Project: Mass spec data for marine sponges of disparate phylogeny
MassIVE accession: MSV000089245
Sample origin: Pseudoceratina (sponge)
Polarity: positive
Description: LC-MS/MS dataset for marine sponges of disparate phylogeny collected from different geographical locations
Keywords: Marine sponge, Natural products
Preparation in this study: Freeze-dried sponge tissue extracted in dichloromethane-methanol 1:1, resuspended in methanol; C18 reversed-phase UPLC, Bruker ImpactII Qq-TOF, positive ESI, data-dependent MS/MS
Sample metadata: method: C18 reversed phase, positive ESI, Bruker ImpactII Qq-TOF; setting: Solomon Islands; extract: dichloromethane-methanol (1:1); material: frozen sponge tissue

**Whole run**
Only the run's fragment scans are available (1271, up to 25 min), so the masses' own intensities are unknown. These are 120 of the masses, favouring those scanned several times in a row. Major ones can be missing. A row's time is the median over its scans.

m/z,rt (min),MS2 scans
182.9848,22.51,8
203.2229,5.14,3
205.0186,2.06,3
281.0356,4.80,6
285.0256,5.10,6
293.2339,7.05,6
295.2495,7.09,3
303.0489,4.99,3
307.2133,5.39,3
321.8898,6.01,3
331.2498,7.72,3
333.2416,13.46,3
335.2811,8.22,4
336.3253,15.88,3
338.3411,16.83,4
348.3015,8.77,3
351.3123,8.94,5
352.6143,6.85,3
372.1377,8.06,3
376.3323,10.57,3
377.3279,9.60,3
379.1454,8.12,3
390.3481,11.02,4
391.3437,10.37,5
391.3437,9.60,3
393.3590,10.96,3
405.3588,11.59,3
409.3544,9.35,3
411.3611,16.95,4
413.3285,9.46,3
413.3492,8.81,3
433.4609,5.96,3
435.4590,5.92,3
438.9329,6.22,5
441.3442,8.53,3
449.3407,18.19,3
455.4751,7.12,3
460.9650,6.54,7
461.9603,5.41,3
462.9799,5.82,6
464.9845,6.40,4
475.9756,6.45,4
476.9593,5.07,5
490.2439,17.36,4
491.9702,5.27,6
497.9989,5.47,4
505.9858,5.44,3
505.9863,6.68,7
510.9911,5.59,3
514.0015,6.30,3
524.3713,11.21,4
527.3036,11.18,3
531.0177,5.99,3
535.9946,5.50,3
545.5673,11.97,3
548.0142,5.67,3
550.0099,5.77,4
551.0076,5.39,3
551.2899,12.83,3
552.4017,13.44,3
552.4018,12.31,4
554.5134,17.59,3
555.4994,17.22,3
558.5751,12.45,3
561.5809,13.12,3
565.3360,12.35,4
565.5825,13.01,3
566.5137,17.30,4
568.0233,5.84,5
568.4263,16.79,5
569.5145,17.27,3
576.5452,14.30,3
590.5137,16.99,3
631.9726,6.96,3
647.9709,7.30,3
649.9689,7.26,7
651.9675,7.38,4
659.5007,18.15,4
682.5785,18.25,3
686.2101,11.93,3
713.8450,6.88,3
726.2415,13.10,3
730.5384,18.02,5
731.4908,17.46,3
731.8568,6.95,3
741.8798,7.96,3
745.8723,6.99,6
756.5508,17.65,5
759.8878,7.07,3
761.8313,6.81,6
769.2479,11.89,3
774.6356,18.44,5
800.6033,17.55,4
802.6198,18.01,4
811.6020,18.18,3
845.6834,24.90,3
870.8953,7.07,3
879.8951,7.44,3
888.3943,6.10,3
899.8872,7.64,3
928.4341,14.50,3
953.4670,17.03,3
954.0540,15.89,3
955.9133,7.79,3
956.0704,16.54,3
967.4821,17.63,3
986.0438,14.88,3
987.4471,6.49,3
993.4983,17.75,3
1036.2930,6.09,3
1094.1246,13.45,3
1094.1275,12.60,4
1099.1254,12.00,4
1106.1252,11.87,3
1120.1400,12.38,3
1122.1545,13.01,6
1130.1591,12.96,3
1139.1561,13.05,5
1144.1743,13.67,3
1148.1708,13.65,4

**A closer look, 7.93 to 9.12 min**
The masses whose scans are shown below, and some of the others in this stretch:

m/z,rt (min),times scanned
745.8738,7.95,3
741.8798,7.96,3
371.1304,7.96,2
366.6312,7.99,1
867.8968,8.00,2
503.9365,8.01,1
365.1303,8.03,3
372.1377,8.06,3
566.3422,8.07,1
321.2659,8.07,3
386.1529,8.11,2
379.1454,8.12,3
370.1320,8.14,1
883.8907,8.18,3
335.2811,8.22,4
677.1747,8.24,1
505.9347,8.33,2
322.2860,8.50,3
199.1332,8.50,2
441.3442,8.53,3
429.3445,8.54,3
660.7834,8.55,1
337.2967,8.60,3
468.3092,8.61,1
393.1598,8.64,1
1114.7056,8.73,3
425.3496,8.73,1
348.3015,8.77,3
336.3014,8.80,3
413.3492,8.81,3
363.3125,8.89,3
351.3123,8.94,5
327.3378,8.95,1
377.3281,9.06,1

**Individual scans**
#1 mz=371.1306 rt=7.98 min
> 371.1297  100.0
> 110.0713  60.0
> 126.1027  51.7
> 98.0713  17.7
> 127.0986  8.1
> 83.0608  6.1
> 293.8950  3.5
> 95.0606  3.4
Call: By mass alone: 95.0606 C5H7N2+, 83.0608 C4H7N2+.

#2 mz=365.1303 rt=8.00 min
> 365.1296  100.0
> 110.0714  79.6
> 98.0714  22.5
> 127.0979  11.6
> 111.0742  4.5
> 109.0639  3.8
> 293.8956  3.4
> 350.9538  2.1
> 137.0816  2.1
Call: Tentative formulas, best first: C12H21N4O9+ 0.10.

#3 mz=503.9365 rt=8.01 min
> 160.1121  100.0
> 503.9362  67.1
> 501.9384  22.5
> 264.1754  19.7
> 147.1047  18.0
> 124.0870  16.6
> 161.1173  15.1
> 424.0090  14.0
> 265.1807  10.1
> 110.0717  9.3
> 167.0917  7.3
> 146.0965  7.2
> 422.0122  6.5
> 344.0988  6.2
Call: By mass alone: 160.1121 C11H14N+, 146.0965 C10H12N+.

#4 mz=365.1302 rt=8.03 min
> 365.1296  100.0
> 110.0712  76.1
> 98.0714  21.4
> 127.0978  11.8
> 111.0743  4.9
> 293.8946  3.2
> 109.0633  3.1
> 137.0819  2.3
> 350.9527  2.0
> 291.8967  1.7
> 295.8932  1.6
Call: Tentative formulas, best first: C21H21N2O2S+ 0.18.

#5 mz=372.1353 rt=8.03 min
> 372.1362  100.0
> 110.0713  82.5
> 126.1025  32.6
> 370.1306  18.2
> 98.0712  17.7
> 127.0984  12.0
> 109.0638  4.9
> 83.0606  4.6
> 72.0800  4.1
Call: By mass alone: 83.0606 C4H7N2+. Tentative formulas, best first: C22H18N3O3+ 0.16; C19H19FN3O4+ 0.08.

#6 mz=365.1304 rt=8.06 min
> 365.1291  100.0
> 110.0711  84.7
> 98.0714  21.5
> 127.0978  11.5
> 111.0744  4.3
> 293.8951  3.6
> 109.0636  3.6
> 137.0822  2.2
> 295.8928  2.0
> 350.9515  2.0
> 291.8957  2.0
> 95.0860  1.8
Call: Tentative formulas, best first: C21H21N2O2S+ 0.18; C12H21N4O9+ 0.12; C21H18FN2O3+ 0.08.

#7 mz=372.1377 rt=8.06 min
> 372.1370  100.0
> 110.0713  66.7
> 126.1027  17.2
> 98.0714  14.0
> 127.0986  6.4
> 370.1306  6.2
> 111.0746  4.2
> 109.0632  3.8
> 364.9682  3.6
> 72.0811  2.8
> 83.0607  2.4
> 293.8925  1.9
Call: Tentative formulas, best first: C19H22N3O3S+ 0.70. Top candidate: [M+H]+ of C19H21N3O3S. Under C19H22N3O3S+: fragments: 126.1027 C6H12N3+, 110.0713 C5H8N3+, 98.0714 C4H8N3+, 72.0811 C4H10N+.

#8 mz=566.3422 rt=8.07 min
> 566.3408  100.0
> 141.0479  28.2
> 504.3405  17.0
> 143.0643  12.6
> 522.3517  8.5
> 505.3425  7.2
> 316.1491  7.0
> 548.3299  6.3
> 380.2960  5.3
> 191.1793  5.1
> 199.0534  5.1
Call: Losses from the precursor: H2O to 548.3299, CO2 to 522.3517.

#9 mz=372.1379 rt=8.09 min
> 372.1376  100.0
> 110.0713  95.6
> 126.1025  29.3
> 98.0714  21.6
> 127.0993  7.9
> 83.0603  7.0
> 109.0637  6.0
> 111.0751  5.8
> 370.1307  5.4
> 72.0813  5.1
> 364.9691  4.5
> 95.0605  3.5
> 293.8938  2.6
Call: Tentative formulas, best first: C19H22N3O3S+ 0.75. Top candidate: [M+H]+ of C19H21N3O3S. Under C19H22N3O3S+: fragments: 126.1025 C6H12N3+, 110.0713 C5H8N3+, 109.0637 C7H9O+, 98.0714 C4H8N3+, 83.0603 C4H7N2+, 72.0813 C4H10N+.

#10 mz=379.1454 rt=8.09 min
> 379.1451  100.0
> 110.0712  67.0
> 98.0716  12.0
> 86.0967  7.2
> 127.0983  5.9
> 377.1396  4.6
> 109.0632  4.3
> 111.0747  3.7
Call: By mass alone: 86.0967 C5H12N+. Tentative formulas, best first: C13H23N4O9+ 0.10; C25H19N2O2+ 0.09.

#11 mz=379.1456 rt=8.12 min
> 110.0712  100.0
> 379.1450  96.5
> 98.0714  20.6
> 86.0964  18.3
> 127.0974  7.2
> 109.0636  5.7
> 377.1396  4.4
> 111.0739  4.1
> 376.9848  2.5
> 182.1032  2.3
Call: By mass alone: 86.0964 C5H12N+. Possible markers: 86.0964 (leucine or isoleucine immonium). Tentative formulas, best first: C13H23N4O9+ 0.18.

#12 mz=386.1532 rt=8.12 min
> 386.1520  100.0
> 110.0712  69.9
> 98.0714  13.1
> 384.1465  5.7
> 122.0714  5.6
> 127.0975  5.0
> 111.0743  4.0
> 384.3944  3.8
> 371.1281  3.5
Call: Tentative formulas, best first: C20H24N3O3S+ 0.66. Top candidate: [M+H]+ of C20H23N3O3S. Under C20H24N3O3S+: fragment formulas: 122.0714 C6H8N3+, 110.0712 C5H8N3+, 98.0714 C4H8N3+.

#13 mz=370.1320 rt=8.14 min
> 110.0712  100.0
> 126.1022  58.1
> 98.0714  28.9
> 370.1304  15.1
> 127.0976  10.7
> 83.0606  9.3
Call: By mass alone: 83.0606 C4H7N2+. Tentative formulas, best first: C20H21ClN3O2+ 0.24; C19H21N3O3P+ 0.20.

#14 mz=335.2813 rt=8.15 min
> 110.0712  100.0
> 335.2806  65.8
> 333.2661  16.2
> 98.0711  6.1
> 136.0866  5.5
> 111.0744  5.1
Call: Ion formula probably C19H35N4O+.
Peaks: 335.2806 C19H35N4O+ (precursor) | 136.0866 C7H10N3+ | 110.0712 C5H8N3+ | 98.0711 C4H8N3+

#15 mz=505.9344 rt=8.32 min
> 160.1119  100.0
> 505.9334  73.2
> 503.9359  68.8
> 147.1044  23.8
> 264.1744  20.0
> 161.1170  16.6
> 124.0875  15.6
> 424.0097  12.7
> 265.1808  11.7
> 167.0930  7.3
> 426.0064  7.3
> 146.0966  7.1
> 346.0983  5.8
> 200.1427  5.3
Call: By mass alone: 160.1119 C11H14N+, 146.0966 C10H12N+.

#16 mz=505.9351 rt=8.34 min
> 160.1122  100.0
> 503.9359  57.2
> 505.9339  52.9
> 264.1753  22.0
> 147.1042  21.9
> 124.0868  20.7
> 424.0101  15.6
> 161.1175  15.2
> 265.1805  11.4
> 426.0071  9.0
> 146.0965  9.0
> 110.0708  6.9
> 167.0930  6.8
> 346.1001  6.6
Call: By mass alone: 160.1122 C11H14N+, 146.0965 C10H12N+.

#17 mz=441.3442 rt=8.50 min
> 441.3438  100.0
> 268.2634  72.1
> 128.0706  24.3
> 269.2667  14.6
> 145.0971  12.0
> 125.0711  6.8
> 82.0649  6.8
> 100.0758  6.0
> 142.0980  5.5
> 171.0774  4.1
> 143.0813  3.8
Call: Tentative formulas, best first: C23H45N4O4+ 0.19.

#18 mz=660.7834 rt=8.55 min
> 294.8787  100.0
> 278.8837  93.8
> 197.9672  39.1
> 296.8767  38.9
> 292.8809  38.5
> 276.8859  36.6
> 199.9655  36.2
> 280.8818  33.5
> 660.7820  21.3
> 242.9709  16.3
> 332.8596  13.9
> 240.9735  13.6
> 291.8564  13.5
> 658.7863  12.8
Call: Likely inorganic or metal-containing ion.

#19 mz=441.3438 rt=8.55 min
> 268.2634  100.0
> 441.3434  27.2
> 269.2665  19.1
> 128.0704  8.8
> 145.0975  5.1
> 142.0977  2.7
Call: Tentative formulas, best first: C23H45N4O4+ 0.18.

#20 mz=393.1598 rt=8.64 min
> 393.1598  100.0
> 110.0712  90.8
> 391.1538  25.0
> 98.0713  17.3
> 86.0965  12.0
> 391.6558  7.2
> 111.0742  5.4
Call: By mass alone: 86.0965 C5H12N+. Tentative formulas, best first: C26H21N2O2+ 0.17.

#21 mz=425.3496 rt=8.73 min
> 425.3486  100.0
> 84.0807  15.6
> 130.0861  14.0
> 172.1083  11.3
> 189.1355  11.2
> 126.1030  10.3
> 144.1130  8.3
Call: Ion C23H45N4O3+, likely [M+H]+ of C23H44N4O3; structure open. Class: Carboxylic acids and derivatives.
Peaks: 425.3486 C23H45N4O3+ (precursor) | 172.1083 C7H14N3O2+ | 144.1130 C6H14N3O+ | 130.0861 C6H12NO2+ | 126.1030 C6H12N3+ | 84.0807 C5H10N+

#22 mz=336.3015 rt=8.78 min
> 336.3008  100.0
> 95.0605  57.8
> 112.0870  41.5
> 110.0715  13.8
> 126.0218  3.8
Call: Ion C20H38N3O+, likely [M+H]+ of C20H37N3O; structure open. Class: Fatty Acyls.
Peaks: 336.3008 C20H38N3O+ (precursor) | 112.0870 C5H10N3+ | 110.0715 C5H8N3+ | 95.0605 C5H7N2+

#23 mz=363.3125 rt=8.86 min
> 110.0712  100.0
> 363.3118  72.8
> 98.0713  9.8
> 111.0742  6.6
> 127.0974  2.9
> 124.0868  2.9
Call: Ion formula probably C21H39N4O+.
Peaks: 363.3118 C21H39N4O+ (precursor) | 110.0712 C5H8N3+ | 98.0713 C4H8N3+
Ranked candidates for C21H38N4O [M+H]+: CCCCCCC=CCCCCCCCC(=O)NCCc1cnc(N)[nH]1 (in silico), p=0.12 | other, p=0.88

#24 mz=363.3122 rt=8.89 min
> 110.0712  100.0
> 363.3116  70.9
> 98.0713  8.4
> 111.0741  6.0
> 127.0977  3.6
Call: Ion formula probably C21H39N4O+.
Peaks: 363.3116 C21H39N4O+ (precursor) | 110.0712 C5H8N3+ | 98.0713 C4H8N3+
Ranked candidates for C21H38N4O [M+H]+: CCCCCCC=CCCCCCCCC(=O)NCCc1cnc(N)[nH]1 (in silico), p=0.12 | other, p=0.88

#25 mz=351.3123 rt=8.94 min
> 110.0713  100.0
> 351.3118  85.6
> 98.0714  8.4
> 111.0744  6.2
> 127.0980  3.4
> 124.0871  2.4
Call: Ion formula probably C20H39N4O+.
Peaks: 351.3118 C20H39N4O+ (precursor) | 110.0713 C5H8N3+ | 98.0714 C4H8N3+

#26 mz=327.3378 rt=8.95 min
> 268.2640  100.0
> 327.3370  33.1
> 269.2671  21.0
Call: Ion formula probably C20H43N2O+.
Peaks: 327.3370 C20H43N2O+ (precursor) | 268.2640 C17H34NO+ loss of C3H9N

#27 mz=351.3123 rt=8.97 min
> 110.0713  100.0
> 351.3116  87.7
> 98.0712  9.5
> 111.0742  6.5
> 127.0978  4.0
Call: Ion formula probably C20H39N4O+.
Peaks: 351.3116 C20H39N4O+ (precursor) | 110.0713 C5H8N3+ | 98.0712 C4H8N3+

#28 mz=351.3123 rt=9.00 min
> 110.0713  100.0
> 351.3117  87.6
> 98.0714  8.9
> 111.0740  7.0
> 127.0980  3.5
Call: Ion formula probably C20H39N4O+.
Peaks: 351.3117 C20H39N4O+ (precursor) | 110.0713 C5H8N3+ | 98.0714 C4H8N3+

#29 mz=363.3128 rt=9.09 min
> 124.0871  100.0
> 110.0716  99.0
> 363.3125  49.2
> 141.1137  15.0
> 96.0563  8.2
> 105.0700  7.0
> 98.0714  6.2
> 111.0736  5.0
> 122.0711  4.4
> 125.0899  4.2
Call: By mass alone: 105.0700 C8H9+. Tentative formulas, best first: C21H39N4O+ 0.48.

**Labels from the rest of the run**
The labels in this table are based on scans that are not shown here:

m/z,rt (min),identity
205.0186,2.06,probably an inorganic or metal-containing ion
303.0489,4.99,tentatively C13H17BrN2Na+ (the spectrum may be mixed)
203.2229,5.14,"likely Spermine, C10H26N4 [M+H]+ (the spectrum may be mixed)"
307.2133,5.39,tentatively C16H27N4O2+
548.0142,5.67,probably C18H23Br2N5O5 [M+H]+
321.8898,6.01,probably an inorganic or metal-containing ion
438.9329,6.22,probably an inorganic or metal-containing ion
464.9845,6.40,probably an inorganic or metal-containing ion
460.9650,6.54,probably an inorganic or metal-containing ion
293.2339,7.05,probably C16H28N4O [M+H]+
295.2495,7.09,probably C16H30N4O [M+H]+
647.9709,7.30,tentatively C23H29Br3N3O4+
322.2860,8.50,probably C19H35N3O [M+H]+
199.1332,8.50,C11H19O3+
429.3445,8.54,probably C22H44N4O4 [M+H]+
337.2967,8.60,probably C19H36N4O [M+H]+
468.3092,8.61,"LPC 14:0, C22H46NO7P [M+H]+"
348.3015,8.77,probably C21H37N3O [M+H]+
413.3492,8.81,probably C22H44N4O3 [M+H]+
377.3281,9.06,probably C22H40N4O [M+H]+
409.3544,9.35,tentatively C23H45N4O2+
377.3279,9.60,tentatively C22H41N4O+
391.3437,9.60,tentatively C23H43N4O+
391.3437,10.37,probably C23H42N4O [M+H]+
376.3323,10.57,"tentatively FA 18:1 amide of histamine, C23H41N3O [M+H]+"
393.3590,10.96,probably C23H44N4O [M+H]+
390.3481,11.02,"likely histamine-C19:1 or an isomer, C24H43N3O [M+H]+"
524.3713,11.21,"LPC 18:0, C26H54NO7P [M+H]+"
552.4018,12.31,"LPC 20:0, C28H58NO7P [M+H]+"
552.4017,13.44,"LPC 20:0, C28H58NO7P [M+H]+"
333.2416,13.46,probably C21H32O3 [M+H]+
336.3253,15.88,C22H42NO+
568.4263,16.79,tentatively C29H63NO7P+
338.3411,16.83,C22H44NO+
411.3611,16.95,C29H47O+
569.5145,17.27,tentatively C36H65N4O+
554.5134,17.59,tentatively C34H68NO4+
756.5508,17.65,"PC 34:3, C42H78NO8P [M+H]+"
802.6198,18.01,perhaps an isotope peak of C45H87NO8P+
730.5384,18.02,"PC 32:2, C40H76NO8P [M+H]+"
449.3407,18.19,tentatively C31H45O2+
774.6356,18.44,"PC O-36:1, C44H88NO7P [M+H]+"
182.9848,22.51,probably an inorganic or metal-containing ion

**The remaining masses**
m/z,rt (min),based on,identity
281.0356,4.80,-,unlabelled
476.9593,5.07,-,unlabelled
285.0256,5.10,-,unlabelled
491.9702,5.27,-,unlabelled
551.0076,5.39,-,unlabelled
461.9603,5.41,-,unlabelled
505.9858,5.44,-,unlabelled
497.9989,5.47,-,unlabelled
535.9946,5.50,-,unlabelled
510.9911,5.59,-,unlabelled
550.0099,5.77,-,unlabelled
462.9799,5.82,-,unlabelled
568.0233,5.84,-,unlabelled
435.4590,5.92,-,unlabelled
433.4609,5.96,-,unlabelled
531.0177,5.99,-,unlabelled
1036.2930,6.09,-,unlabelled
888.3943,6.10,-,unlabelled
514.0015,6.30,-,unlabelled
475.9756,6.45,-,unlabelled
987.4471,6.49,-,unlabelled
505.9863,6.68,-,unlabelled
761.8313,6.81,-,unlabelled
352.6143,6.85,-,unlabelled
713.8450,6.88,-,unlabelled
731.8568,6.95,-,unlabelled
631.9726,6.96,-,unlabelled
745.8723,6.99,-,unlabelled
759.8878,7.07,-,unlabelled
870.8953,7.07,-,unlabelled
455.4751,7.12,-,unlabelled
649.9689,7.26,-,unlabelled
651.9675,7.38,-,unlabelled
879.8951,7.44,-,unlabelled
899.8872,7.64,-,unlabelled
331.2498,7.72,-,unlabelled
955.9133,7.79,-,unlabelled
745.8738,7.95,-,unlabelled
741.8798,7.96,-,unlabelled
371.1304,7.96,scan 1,unlabelled
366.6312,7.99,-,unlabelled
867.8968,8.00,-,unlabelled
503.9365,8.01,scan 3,unlabelled
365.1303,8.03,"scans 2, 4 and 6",unlabelled
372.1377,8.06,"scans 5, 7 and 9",unlabelled
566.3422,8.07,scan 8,unlabelled
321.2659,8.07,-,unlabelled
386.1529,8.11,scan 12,unlabelled
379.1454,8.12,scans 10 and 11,unlabelled
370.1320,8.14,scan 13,unlabelled
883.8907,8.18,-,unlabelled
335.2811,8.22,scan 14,tentatively C19H35N4O+
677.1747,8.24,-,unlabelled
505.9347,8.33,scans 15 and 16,unlabelled
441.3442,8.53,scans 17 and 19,unlabelled
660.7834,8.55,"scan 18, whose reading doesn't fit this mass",unlabelled
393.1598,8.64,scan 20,unlabelled
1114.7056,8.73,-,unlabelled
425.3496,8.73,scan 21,probably C23H44N4O3 [M+H]+
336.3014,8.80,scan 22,probably C20H37N3O [M+H]+
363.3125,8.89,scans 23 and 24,tentatively C21H39N4O+
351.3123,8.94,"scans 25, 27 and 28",tentatively C20H39N4O+
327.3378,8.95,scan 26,tentatively C20H43N2O+
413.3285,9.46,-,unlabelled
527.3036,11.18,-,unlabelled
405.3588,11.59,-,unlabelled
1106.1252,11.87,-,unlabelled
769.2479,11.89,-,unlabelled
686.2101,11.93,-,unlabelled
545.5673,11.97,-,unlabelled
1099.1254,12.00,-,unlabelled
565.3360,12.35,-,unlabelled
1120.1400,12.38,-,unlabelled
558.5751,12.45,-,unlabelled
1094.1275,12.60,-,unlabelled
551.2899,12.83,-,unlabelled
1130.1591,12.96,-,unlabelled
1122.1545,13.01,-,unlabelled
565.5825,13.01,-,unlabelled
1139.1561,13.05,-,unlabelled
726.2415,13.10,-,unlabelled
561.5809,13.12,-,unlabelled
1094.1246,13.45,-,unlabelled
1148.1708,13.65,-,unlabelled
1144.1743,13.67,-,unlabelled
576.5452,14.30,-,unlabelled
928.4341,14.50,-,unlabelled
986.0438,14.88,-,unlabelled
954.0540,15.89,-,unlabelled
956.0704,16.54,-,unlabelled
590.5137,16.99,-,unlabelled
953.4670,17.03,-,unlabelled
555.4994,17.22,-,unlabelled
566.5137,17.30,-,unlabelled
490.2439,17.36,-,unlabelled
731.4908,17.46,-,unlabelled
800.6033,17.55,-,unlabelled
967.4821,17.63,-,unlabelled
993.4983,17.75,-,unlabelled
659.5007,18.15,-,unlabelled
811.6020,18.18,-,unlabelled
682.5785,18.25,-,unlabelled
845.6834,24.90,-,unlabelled